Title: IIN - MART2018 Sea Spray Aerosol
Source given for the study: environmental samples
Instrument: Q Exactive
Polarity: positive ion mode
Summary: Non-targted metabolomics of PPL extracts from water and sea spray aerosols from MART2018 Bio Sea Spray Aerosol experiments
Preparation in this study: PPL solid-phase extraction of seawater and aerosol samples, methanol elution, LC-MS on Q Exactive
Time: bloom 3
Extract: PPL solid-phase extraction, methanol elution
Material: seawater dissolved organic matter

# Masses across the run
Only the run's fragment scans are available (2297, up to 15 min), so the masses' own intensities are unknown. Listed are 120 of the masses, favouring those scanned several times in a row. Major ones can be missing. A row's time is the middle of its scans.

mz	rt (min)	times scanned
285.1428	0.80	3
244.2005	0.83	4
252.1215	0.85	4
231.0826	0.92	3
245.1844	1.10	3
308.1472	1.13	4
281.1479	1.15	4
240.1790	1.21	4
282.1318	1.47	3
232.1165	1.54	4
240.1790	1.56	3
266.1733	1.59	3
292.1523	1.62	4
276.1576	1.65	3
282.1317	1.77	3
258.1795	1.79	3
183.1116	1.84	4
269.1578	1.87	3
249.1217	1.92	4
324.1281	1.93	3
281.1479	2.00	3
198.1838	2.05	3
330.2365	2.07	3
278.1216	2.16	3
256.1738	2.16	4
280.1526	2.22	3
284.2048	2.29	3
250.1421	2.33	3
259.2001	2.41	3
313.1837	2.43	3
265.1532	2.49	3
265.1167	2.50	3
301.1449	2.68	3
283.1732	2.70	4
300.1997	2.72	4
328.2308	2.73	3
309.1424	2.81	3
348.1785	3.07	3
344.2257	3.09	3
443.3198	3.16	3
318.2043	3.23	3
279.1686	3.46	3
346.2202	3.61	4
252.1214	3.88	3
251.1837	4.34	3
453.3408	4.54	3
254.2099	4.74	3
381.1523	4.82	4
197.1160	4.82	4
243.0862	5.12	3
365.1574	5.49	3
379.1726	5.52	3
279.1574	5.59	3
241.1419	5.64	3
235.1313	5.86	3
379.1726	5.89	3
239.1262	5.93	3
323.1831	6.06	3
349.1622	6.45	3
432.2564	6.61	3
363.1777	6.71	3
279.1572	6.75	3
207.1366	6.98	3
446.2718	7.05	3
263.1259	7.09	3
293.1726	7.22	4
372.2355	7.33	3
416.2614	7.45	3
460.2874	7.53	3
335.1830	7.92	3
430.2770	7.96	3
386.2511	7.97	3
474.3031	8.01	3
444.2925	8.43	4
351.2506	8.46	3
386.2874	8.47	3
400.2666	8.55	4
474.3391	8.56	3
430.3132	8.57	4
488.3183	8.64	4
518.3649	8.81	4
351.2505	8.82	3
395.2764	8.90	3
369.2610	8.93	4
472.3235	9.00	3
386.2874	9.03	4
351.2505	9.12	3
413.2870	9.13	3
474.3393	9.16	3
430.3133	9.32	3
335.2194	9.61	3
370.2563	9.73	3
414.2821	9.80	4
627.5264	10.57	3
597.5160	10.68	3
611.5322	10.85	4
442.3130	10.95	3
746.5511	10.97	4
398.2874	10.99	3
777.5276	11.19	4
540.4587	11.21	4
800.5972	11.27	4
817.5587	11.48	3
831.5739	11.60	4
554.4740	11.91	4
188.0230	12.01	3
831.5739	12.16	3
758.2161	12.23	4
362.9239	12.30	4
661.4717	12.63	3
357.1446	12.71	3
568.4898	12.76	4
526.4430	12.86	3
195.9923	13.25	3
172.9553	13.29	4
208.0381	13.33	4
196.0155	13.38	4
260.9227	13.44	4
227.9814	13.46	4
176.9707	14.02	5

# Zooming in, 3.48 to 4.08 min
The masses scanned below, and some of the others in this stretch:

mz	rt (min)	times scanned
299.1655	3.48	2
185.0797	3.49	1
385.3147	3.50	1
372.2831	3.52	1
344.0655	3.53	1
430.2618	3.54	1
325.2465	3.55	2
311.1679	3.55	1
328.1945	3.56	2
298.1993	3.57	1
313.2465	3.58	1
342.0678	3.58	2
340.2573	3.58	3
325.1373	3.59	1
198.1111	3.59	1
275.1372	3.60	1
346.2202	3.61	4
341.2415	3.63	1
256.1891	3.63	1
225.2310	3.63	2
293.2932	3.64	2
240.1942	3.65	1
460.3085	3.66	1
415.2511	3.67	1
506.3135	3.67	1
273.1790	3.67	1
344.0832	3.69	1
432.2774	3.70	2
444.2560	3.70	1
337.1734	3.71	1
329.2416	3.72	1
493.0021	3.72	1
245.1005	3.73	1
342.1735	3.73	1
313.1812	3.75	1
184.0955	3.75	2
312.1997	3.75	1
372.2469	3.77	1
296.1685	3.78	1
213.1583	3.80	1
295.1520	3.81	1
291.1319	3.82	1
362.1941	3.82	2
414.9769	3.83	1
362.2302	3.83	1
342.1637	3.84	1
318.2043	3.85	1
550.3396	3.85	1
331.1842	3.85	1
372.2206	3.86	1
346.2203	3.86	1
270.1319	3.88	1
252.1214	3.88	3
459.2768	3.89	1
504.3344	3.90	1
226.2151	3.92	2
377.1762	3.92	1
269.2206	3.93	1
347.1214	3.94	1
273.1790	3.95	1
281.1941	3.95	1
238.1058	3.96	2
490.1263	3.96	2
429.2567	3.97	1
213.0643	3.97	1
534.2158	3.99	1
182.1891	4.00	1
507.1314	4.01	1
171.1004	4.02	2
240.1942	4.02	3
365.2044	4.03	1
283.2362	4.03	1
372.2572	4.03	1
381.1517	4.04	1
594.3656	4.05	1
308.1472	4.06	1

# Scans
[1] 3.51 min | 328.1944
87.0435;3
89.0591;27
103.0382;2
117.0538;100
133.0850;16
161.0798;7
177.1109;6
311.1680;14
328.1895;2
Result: Likely COC(=O)COCCOCCOCCOCCOCCO (C13H26O8, [M+NH4]+). Class: Carboxylic acids and derivatives.
Ranked candidates for C13H26O8 [M+NH4]+:
COC(=O)COCCOCCOCCOCCOCCO 0.73
something else 0.27
Peaks:
311.1680: C13H27O8+ (loss of NH3)
177.1109: C8H17O4+ (piece *CCOCCOCCOCCO)
161.0798: C7H13O4+
133.0850: C6H13O3+ (piece *CCOCCOCCO)
117.0538: C5H9O3+
89.0591: C4H9O2+ (piece *CCOCCO)

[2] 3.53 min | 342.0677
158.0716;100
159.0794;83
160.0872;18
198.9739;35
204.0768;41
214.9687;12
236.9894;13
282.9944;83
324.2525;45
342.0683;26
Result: Best ion formula, uncertain: C15H21BrNO3+.
Peaks:
342.0683: C15H21BrNO3+ (precursor)
282.9944: C12H12BrO3+ (loss of C3H9N)
236.9894: C11H10BrO+
214.9687: C8H8BrO2+
204.0768: C12H12O3+•
198.9739: C8H8BrO+
160.0872: C11H12O+•
159.0794: C11H11O+
158.0716: C11H10O+•

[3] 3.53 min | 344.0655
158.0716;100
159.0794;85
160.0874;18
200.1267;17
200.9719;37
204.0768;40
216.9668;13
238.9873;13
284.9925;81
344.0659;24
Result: Likely calcium adduct ion: CaC9H22NO8S+.

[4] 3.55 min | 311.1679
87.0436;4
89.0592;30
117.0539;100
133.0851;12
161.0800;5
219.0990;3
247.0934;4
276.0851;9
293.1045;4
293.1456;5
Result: Elutes with scan 1, and the two masses fit one molecule, C13H26O8, as [M+NH4]+ there and [M+H]+ here. Tentatively COC(=O)COCCOCCOCCOCCOCCO or a related isomer (C13H26O8, [M+H]+).
Ranked candidates for C13H26O8 [M+H]+:
COC(=O)COCCOCCOCCOCCOCCO 0.21
something else 0.79
Peaks:
161.0800: C7H13O4+
133.0851: C6H13O3+
117.0539: C5H9O3+
89.0592: C4H9O2+

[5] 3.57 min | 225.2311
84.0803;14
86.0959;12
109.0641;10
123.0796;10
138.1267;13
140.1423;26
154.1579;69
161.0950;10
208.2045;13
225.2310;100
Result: Ion C14H29N2+, likely [M+H]+ of C14H28N2; structure open.
Peaks:
225.2310: C14H29N2+ (precursor)
208.2045: C14H26N+ (loss of NH3)
154.1579: C10H20N+ (loss of C4H9N)
140.1423: C9H18N+ (loss of C5H11N)
138.1267: C9H16N+ (loss of C5H13N)
86.0959: C5H12N+
84.0803: C5H10N+

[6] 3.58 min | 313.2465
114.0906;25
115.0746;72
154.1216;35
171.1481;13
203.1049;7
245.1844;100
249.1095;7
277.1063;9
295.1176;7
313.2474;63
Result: Composition C17H33N2O3+; not identified further. This scan alone may not settle the call.
Peaks:
313.2474: C17H33N2O3+ (precursor)
245.1844: C12H25N2O3+ (loss of C5H8)
171.1481: C9H19N2O+
154.1216: C9H16NO+
115.0746: C6H11O2+
114.0906: C6H12NO+

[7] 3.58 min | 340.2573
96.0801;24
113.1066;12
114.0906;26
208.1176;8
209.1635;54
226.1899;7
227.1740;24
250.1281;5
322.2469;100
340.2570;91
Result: Likely O=C1CCCCCNC(=O)CCCCCNC(=O)CCCCCN1 (C18H33N3O3, [M+H]+).
Ranked candidates for C18H33N3O3 [M+H]+:
O=C1CCCCCNC(=O)CCCCCNC(=O)CCCCCN1 0.75
something else 0.25
Peaks:
340.2570: C18H34N3O3+ (precursor)
322.2469: C18H32N3O2+ (loss of H2O)
227.1740: C12H23N2O2+
226.1899: C12H24N3O+
209.1635: C12H21N2O+
114.0906: C6H12NO+
113.1066: C6H13N2+
96.0801: C6H10N+

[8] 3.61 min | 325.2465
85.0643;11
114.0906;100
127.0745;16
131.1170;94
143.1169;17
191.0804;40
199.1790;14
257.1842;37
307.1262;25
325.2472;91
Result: Composition C18H33N2O3+; not identified further.
Peaks:
325.2472: C18H33N2O3+ (precursor)
257.1842: C13H25N2O3+ (loss of C5H8)
199.1790: C11H23N2O+
143.1169: C7H15N2O+
131.1170: C6H15N2O+
127.0745: C7H11O2+
114.0906: C6H12NO+
85.0643: C5H9O+

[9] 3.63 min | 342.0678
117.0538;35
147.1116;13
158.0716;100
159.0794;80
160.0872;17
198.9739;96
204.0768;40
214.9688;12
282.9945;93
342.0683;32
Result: Best ion formula, uncertain: C15H21BrNO3+.
Peaks:
342.0683: C15H21BrNO3+ (precursor)
282.9945: C12H12BrO3+ (loss of C3H9N)
214.9688: C8H8BrO2+
204.0768: C12H12O3+•
198.9739: C8H8BrO+
160.0872: C11H12O+•
159.0794: C11H11O+
158.0716: C11H10O+•
117.0538: C5H9O3+

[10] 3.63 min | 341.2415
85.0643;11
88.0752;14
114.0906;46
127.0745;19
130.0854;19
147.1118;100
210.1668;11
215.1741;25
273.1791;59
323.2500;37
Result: Ion C18H33N2O4+, likely [M+H]+ of C18H32N2O4; structure open.
Peaks:
273.1791: C13H25N2O4+ (loss of C5H8)
215.1741: C11H23N2O2+
147.1118: C6H15N2O2+
130.0854: C6H12NO2+
127.0745: C7H11O2+
114.0906: C6H12NO+
88.0752: C4H10NO+
85.0643: C5H9O+

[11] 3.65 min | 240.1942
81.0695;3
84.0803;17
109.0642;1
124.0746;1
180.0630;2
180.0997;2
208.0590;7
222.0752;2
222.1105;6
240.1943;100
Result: Ion C14H26NO2+, likely [M+H]+ of C14H25NO2; structure open. This scan alone may not settle the call.
Ranked candidates for C14H25NO2 [M+H]+:
CC(C)=CCN(CC=C(C)C)CCCC(=O)O (in silico) 0.10
something else 0.90
Peaks:
240.1943: C14H26NO2+ (precursor)
124.0746: C7H10NO+
109.0642: C7H9O+
84.0803: C5H10N+
81.0695: C6H9+

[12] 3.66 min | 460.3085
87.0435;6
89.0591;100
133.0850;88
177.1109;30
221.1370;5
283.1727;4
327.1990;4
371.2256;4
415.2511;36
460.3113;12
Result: Tentatively PEG-10EO, CCOCCOCCOCCOCCOCCOCCOCCOCCOCCO (C20H42O10, [M+NH4]+). Class: Organooxygen compounds.
Ranked candidates for C20H42O10 [M+NH4]+:
PEG-10EO, CCOCCOCCOCCOCCOCCOCCOCCOCCOCCO 0.55
something else 0.45
Peaks:
460.3113: C20H46NO10+ (precursor)
415.2511: C18H39O10+ (loss of C2H7N)
221.1370: C10H21O5+
177.1109: C8H17O4+
133.0850: C6H13O3+
89.0591: C4H9O2+
87.0435: C4H7O2+

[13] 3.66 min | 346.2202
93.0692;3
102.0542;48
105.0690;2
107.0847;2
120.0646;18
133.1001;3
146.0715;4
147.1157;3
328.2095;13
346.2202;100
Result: Ion C17H32NO6+, likely [M+H]+ of C17H31NO6; structure open.
Peaks:
346.2202: C17H32NO6+ (precursor)
328.2095: C17H30NO5+ (loss of H2O)
147.1157: C11H15+
133.1001: C10H13+
120.0646: C4H10NO3+
107.0847: C8H11+
105.0690: C8H9+
102.0542: C4H8NO2+
93.0692: C7H9+

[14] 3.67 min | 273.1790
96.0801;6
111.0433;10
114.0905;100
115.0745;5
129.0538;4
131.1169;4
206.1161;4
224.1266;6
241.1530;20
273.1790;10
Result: Ion C13H25N2O4+, likely [M+H]+ of C13H24N2O4; structure open.
Ranked candidates for C13H24N2O4 [M+H]+:
NC(=O)CCCCCNC(=O)CCCCCC(=O)O (in silico) 0.07
COC(=O)CCCCC(=O)NCCCCCC(N)=O (in silico) 0.05
something else 0.88
Peaks:
273.1790: C13H25N2O4+ (precursor)
241.1530: C12H21N2O3+ (loss of CH4O)
224.1266: C12H18NO3+
206.1161: C12H16NO2+
131.1169: C6H15N2O+
115.0745: C6H11O2+
114.0905: C6H12NO+
111.0433: C6H7O2+
96.0801: C6H10N+

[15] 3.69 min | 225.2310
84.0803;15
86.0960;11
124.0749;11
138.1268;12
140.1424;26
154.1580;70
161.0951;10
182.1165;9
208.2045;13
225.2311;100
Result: Ion C14H29N2+, likely [M+H]+ of C14H28N2; structure open.
Peaks:
225.2311: C14H29N2+ (precursor)
208.2045: C14H26N+ (loss of NH3)
154.1580: C10H20N+ (loss of C4H9N)
140.1424: C9H18N+ (loss of C5H11N)
138.1268: C9H16N+ (loss of C5H13N)
86.0960: C5H12N+
84.0803: C5H10N+

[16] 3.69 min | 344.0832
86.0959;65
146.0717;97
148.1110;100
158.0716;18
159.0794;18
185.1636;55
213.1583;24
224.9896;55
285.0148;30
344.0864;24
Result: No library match. Tentative formulas, best first: C11H19KN3O7+, score 0.09. Low-mass fragments fit 86.0959 C5H12N+.

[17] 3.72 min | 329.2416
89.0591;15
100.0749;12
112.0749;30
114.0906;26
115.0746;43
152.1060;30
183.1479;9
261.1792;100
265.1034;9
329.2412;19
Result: Best ion formula, uncertain: C17H33N2O4+.
Peaks:
329.2412: C17H33N2O4+ (precursor)
261.1792: C12H25N2O4+ (loss of C5H8)
183.1479: C10H19N2O+
152.1060: C9H14NO+
115.0746: C6H11O2+
114.0906: C6H12NO+
112.0749: C6H10NO+
100.0749: C5H10NO+

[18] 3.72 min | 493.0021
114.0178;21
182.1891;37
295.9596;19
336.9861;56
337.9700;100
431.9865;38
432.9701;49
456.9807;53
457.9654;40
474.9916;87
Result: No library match. Formula: undetermined. Losses from the precursor: H2O to 474.9916, H2O + NH3 to 457.9654, 2 H2O to 456.9807. Low-mass fragments fit 114.0178 C4H4NO3+.

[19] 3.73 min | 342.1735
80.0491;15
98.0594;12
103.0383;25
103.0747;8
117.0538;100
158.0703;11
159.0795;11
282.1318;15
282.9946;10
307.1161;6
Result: Best ion formula, uncertain: C13H28NO9+.
Ranked candidates for C13H24O9 [M+NH4]+:
COC(=O)COCCOCCOCCOCCOCC(=O)O 0.27
something else 0.73
Peaks:
159.0795: C11H11O+
117.0538: C5H9O3+
103.0747: C5H11O2+
103.0383: C4H7O3+

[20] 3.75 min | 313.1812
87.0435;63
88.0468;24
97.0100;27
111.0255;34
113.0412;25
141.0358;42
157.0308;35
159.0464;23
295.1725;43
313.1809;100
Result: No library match. Formula: undetermined. Low-mass fragments fit 87.0435 C4H7O2+.

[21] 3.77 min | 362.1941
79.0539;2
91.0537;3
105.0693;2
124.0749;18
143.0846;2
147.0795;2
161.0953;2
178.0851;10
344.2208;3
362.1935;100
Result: Best ion formula, uncertain: C20H28NO5+.
Peaks:
362.1935: C20H28NO5+ (precursor)
178.0851: C10H12NO2+
161.0953: C11H13O+
147.0795: C10H11O+
143.0846: C11H11+
124.0749: C7H10NO+
105.0693: C8H9+
91.0537: C7H7+
79.0539: C6H7+

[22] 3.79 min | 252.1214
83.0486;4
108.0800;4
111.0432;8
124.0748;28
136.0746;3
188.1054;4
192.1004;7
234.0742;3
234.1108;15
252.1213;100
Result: Composition C13H18NO4+; not identified further.
Peaks:
252.1213: C13H18NO4+ (precursor)
234.1108: C13H16NO3+ (loss of H2O)
192.1004: C11H14NO2+ (loss of C2H4O2)
188.1054: C12H14NO+ (loss of CH2O2 + H2O)
136.0746: C8H10NO+
124.0748: C7H10NO+
111.0432: C6H7O2+
108.0800: C7H10N+
83.0486: C5H7O+

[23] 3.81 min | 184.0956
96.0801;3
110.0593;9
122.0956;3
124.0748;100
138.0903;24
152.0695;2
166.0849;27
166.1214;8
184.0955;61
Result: Ion C9H14NO3+, likely [M+H]+ of C9H13NO3; structure open.
Ranked candidates for C9H13NO3 [M+H]+:
CC1(C)OC(=O)C2C(=O)NCCC21 0.07
O=C(O)CC12CCCN1C(=O)CC2 (in silico) 0.04
something else 0.89
Peaks:
184.0955: C9H14NO3+ (precursor)
166.0849: C9H12NO2+ (loss of H2O)
138.0903: C8H12NO+ (loss of CH2O2)
124.0748: C7H10NO+ (loss of C2H4O2)
110.0593: C6H8NO+ (loss of C3H6O2)

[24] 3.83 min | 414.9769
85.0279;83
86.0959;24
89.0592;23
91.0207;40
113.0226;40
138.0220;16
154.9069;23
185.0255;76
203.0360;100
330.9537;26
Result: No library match. Formula: undetermined. Low-mass fragments fit 113.0226 C5H5O3+, 89.0592 C4H9O2+, 86.0959 C5H12N+, 85.0279 C4H5O2+.

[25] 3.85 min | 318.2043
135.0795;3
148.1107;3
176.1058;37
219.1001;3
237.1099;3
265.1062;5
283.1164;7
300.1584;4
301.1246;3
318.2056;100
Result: Best ion formula, uncertain: C19H28NO3+.
Peaks:
318.2056: C19H28NO3+ (precursor)
219.1001: C13H15O3+ (loss of C6H13N)
176.1058: C11H14NO+
148.1107: C10H14N+
135.0795: C9H11O+

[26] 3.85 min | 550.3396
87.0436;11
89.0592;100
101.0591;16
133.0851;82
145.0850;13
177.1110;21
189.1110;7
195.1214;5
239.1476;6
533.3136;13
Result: Tentatively OCCOCCOCCOCC(COCCOCCO)(COCCOCCO)COCCOCCO or a related isomer (C23H48O13, [M+NH4]+).
Peaks:
533.3136: C23H49O13+ (loss of NH3)
239.1476: C10H23O6+
195.1214: C8H19O5+
189.1110: C9H17O4+
177.1110: C8H17O4+
145.0850: C7H13O3+
133.0851: C6H13O3+
101.0591: C5H9O2+
89.0592: C4H9O2+
87.0436: C4H7O2+

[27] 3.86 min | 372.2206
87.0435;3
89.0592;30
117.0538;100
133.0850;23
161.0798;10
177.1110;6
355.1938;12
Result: Likely COC(=O)COCCOCCOCCOCCOCCOCCO (C15H30O9, [M+NH4]+). Class: Carboxylic acids and derivatives.
Ranked candidates for C15H30O9 [M+NH4]+:
COC(=O)COCCOCCOCCOCCOCCOCCO 0.73
O=C(O)CCOCCOCCOCCOCCOCCOCCO 0.05
something else 0.22
Peaks:
355.1938: C15H31O9+ (loss of NH3)
177.1110: C8H17O4+ (piece *CCOCCOCCOCCO)
161.0798: C7H13O4+
133.0850: C6H13O3+ (piece *CCOCCOCCO)
117.0538: C5H9O3+
89.0592: C4H9O2+ (piece *CCOCCO)

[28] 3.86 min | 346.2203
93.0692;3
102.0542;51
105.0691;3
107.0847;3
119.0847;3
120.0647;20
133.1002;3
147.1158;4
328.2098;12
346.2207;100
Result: Ion C17H32NO6+, likely [M+H]+ of C17H31NO6; structure open.
Peaks:
346.2207: C17H32NO6+ (precursor)
328.2098: C17H30NO5+ (loss of H2O)
147.1158: C11H15+
133.1002: C10H13+
120.0647: C4H10NO3+
119.0847: C9H11+
107.0847: C8H11+
105.0691: C8H9+
102.0542: C4H8NO2+
93.0692: C7H9+

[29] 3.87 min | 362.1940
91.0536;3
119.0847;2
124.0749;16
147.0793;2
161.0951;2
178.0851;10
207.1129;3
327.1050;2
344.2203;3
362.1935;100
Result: Best ion formula, uncertain: C20H28NO5+.
Peaks:
362.1935: C20H28NO5+ (precursor)
178.0851: C10H12NO2+
161.0951: C11H13O+
147.0793: C10H11O+
124.0749: C7H10NO+
119.0847: C9H11+
91.0536: C7H7+

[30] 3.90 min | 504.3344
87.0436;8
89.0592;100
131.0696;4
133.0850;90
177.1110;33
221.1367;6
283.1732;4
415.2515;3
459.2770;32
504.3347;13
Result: Tentatively CCOCCOCCOCCOCCOCCOCCOCCOCCOCCOCCO (C22H46O11, [M+NH4]+). Class: Organooxygen compounds.
Ranked candidates for C22H46O11 [M+NH4]+:
CCOCCOCCOCCOCCOCCOCCOCCOCCOCCOCCO 0.64
OCCOCCOCCOCCOCCCCOCCOCCOCCOCCOCCO 0.03
something else 0.33
Peaks:
504.3347: C22H50NO11+ (precursor)
459.2770: C20H43O11+ (loss of C2H7N)
221.1367: C10H21O5+
177.1110: C8H17O4+
133.0850: C6H13O3+
89.0592: C4H9O2+
87.0436: C4H7O2+

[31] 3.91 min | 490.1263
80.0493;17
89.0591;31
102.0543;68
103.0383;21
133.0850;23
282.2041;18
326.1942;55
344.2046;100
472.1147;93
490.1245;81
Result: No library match. Formula: undetermined. Losses from the precursor: H2O to 472.1147. Low-mass fragments fit 133.0850 C6H13O3+, 103.0383 C4H7O3+, 102.0543 C4H8NO2+, 89.0591 C4H9O2+, 80.0493 C5H6N+.

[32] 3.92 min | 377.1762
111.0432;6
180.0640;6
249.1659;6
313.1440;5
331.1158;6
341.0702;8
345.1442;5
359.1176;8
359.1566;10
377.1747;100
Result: Elutes with scan 27, and together they fit one molecule, C15H30O9, as [M+NH4]+ there and [M+Na]+ here. The ion is then C15H30NaO9+.

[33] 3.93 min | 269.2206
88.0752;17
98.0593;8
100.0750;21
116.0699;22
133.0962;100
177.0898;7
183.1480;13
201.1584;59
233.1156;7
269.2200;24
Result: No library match. Tentative formulas, best first: C15H29N2O2+, score 0.54. Assuming C15H29N2O2+: assigned ions: 201.1584 C10H21N2O2+, 183.1480 C10H19N2O+, 133.0962 C5H13N2O2+, 116.0699 C5H10NO2+, 100.0750 C5H10NO+, 98.0593 C5H8NO+, 88.0752 C4H10NO+. Losses from the precursor: C5H8 to 201.1584.

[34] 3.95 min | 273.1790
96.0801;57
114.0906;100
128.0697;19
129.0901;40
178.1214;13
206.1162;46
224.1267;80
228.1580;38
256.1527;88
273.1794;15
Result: Ion C13H25N2O4+, likely [M+H]+ of C13H24N2O4; structure open.
Ranked candidates for C13H24N2O4 [M+H]+:
COC(=O)CCCCCNC(=O)CCCCC(N)=O (in silico) 0.19
something else 0.81
Peaks:
273.1794: C13H25N2O4+ (precursor)
256.1527: C13H22NO4+ (loss of NH3)
228.1580: C12H22NO3+ (loss of CH3NO)
224.1267: C12H18NO3+
206.1162: C12H16NO2+
178.1214: C11H16NO+
129.0901: C7H13O2+
128.0697: C6H10NO2+
114.0906: C6H12NO+
96.0801: C6H10N+

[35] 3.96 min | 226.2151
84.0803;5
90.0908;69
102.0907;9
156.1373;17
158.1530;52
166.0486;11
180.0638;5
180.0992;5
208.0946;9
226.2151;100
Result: Composition C14H28NO+; not identified further.
Peaks:
226.2151: C14H28NO+ (precursor)
158.1530: C9H20NO+ (loss of C5H8)
156.1373: C9H18NO+ (loss of C5H10)
102.0907: C5H12NO+
90.0908: C4H12NO+
84.0803: C5H10N+

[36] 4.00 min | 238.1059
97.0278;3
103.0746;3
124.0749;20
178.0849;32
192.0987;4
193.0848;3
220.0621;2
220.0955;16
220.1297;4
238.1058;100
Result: Composition C12H16NO4+; not identified further.
Peaks:
238.1058: C12H16NO4+ (precursor)
220.0955: C12H14NO3+ (loss of H2O)
193.0848: C11H13O3+ (loss of CH3NO)
178.0849: C10H12NO2+ (loss of C2H4O2)
124.0749: C7H10NO+
103.0746: C5H11O2+
97.0278: C5H5O2+

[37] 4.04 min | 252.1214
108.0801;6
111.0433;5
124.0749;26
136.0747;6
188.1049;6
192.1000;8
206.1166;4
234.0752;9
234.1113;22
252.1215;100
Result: Composition C13H18NO4+; not identified further.
Peaks:
252.1215: C13H18NO4+ (precursor)
234.1113: C13H16NO3+ (loss of H2O)
206.1166: C12H16NO2+ (loss of CH2O2)
192.1000: C11H14NO2+ (loss of C2H4O2)
188.1049: C12H14NO+ (loss of CH2O2 + H2O)
136.0747: C8H10NO+
124.0749: C7H10NO+
111.0433: C6H7O2+
108.0801: C7H10N+

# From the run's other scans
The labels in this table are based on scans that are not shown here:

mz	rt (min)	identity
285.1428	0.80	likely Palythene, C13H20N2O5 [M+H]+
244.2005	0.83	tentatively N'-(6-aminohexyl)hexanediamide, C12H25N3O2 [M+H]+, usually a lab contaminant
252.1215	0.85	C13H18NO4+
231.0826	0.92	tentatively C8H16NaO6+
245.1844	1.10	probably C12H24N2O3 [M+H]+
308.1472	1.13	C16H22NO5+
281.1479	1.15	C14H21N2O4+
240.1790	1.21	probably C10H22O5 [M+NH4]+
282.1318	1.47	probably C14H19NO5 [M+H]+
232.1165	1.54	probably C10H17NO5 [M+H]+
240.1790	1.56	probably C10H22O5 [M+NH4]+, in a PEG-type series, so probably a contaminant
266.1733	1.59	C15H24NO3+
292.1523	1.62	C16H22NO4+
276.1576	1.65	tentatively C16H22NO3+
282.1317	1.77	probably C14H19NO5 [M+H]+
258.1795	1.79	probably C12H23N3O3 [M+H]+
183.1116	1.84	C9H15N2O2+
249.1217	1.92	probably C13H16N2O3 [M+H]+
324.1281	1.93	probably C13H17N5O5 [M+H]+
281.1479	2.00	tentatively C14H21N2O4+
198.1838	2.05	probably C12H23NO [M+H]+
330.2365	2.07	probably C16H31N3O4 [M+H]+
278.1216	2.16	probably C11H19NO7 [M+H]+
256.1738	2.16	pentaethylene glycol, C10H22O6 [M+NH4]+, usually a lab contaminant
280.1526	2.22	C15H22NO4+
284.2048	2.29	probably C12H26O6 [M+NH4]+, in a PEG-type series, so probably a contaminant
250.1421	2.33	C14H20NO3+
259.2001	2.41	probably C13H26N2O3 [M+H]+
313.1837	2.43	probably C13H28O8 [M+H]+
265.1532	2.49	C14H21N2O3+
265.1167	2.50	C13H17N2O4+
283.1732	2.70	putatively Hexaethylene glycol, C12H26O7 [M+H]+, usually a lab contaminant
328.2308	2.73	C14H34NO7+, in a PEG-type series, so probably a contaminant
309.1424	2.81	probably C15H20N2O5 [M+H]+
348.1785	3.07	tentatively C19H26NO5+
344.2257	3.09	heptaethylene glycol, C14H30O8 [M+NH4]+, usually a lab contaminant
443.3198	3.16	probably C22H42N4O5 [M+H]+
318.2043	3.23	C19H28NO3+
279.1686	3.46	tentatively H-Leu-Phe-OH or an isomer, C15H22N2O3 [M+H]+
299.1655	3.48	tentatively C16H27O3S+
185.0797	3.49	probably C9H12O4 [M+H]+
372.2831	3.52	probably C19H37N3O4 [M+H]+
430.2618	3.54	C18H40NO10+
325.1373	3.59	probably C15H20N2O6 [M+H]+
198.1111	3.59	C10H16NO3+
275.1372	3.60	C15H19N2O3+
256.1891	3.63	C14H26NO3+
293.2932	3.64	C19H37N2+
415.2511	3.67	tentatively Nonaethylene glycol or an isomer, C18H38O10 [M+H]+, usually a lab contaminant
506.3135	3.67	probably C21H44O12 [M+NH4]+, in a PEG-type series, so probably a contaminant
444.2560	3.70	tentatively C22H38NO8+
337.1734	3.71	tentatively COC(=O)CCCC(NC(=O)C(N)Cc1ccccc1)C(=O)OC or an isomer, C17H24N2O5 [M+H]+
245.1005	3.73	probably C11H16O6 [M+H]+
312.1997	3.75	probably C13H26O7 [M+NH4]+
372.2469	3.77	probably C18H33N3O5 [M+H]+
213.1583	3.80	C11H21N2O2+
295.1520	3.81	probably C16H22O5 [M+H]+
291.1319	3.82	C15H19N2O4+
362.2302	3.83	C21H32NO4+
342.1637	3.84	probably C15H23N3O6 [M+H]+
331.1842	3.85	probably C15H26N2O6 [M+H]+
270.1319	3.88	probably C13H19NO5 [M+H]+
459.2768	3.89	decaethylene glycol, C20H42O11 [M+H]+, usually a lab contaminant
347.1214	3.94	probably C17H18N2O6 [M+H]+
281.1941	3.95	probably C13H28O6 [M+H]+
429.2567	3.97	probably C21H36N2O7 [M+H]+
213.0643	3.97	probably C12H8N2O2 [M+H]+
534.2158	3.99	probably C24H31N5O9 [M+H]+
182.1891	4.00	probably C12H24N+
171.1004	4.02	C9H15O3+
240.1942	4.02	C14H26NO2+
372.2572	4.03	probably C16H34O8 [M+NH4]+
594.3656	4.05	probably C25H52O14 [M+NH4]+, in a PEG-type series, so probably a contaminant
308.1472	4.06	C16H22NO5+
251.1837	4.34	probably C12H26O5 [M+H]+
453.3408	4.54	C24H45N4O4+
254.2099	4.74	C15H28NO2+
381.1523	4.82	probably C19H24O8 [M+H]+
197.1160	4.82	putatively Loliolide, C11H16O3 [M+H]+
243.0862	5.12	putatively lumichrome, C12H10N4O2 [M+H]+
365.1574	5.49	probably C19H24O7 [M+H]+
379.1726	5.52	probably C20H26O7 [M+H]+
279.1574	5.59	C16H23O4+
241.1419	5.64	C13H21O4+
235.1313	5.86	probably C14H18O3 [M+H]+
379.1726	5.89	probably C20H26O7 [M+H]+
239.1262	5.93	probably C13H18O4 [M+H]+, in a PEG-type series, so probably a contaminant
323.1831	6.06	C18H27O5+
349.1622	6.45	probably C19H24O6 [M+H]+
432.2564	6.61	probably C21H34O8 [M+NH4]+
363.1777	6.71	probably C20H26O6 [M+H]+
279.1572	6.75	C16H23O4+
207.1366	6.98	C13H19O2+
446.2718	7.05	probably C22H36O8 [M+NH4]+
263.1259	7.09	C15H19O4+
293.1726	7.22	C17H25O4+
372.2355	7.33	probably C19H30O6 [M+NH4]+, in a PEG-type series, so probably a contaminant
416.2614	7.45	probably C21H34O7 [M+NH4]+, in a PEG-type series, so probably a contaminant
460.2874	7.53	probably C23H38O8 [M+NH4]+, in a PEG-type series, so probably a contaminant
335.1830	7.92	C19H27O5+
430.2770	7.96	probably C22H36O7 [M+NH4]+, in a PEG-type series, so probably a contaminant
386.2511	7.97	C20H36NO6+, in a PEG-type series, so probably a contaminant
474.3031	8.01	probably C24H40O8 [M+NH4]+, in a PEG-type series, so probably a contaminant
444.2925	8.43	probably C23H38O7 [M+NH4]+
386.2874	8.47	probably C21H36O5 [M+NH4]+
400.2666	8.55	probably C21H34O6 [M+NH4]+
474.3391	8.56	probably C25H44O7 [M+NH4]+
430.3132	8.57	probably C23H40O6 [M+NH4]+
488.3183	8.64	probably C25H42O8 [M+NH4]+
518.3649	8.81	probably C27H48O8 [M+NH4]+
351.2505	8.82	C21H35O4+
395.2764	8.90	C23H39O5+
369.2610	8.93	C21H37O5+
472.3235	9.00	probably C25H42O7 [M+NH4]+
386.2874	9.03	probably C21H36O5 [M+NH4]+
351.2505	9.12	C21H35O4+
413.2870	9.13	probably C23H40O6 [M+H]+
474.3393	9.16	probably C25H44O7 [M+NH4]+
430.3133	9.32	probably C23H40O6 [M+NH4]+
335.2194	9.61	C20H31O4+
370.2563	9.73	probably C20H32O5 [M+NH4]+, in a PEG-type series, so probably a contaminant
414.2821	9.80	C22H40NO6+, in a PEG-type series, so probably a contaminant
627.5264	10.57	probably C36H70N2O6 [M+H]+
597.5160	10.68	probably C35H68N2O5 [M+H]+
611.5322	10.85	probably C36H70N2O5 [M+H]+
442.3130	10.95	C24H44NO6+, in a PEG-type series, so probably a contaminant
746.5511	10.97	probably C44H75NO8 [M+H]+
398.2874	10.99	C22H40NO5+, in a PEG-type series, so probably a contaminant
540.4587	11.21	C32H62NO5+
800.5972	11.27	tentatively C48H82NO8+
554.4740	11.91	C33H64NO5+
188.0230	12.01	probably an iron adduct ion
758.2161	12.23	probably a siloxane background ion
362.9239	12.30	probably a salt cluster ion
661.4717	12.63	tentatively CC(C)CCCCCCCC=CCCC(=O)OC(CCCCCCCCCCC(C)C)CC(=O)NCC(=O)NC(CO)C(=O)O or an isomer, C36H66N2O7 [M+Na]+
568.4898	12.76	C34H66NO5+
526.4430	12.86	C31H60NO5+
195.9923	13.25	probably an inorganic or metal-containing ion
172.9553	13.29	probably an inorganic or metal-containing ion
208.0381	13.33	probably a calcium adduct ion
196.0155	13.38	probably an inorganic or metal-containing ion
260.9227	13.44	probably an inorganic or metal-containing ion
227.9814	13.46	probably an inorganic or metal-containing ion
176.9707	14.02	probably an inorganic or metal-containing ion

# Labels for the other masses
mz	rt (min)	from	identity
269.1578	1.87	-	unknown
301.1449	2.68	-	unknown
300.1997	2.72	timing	probably [M+NH4]+ of the molecule that gives 283.1732 (putatively Hexaethylene glycol), usually a lab contaminant
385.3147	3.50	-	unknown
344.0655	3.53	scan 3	probably a calcium adduct ion
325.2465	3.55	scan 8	C18H33N2O3+
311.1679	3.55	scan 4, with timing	probably [M+H]+ of the molecule that gives 328.1945 (likely COC(=O)COCCOCCOCCOCCOCCO), usually a lab contaminant
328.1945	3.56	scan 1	likely COC(=O)COCCOCCOCCOCCOCCO, C13H26O8 [M+NH4]+, usually a lab contaminant
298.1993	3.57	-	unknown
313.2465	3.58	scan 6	probably C17H33N2O3+
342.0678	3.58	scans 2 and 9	tentatively C15H21BrNO3+
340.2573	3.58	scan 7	likely O=C1CCCCCNC(=O)CCCCCNC(=O)CCCCCN1, C18H33N3O3 [M+H]+, usually a lab contaminant
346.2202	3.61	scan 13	probably C17H31NO6 [M+H]+
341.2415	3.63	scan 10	probably C18H32N2O4 [M+H]+
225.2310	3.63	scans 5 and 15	probably C14H28N2 [M+H]+
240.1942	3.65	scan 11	probably C14H25NO2 [M+H]+
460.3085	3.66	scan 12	tentatively PEG-10EO, C20H42O10 [M+NH4]+, usually a lab contaminant
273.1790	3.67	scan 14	probably C13H24N2O4 [M+H]+
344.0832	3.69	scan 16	unknown
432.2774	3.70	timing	probably [M+NH4]+ of the molecule that gives 415.2511 (tentatively Nonaethylene glycol or an isomer), usually a lab contaminant
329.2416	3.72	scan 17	tentatively C17H33N2O4+
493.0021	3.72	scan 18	unknown
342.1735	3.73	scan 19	tentatively C13H28NO9+
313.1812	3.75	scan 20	unknown
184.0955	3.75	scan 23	probably C9H13NO3 [M+H]+
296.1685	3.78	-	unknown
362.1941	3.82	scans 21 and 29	tentatively C20H28NO5+
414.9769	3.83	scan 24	unknown
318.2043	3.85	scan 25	tentatively C19H28NO3+
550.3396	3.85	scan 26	tentatively OCCOCCOCCOCC(COCCOCCO)(COCCOCCO)COCCOCCO or an isomer, C23H48O13 [M+NH4]+, usually a lab contaminant
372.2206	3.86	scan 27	likely COC(=O)COCCOCCOCCOCCOCCOCCO, C15H30O9 [M+NH4]+, usually a lab contaminant
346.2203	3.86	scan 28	probably C17H31NO6 [M+H]+
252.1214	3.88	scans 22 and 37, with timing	probably [M+H-H2O]+ of the molecule that gives 270.1319 (C13H19NO5)
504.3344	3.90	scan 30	tentatively CCOCCOCCOCCOCCOCCOCCOCCOCCOCCOCCO, C22H46O11 [M+NH4]+, usually a lab contaminant
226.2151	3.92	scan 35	C14H28NO+
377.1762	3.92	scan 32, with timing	probably [M+Na]+ of the molecule that gives 372.2206 (likely COC(=O)COCCOCCOCCOCCOCCOCCO), usually a lab contaminant
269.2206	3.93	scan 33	unknown
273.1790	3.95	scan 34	probably C13H24N2O4 [M+H]+
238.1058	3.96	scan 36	C12H16NO4+
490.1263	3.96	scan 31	unknown
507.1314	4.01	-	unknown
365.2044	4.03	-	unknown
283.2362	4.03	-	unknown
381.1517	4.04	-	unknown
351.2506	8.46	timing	probably [M+H-H2O]+ of the molecule that gives 386.2874 (C21H36O5)
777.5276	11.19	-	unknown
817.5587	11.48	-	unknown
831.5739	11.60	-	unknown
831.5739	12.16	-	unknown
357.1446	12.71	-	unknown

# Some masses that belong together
- At 2.70 min, 2 masses probably come from one molecule, putatively Hexaethylene glycol (C12H26O7), usually a lab contaminant: 283.1732 [M+H]+ and 300.1997 [M+NH4]+.
- At 3.56 min, 2 masses probably come from one molecule, likely COC(=O)COCCOCCOCCOCCOCCO (C13H26O8), usually a lab contaminant: 328.1945 [M+NH4]+ and 311.1679 [M+H]+.
- At 3.67 min, 2 masses probably come from one molecule, tentatively Nonaethylene glycol or an isomer (C18H38O10), usually a lab contaminant: 415.2511 [M+H]+ and 432.2774 [M+NH4]+.
- At 3.86 min, 2 masses probably come from one molecule, likely COC(=O)COCCOCCOCCOCCOCCOCCO (C15H30O9), usually a lab contaminant: 372.2206 [M+NH4]+ and 377.1762 [M+Na]+.
- At 3.88 min, 2 masses probably come from one molecule, C13H19NO5: 270.1319 [M+H]+ and 252.1214 [M+H-H2O]+.
- At 8.47 min, 2 masses probably come from one molecule, C21H36O5: 386.2874 [M+NH4]+ and 351.2506 [M+H-H2O]+.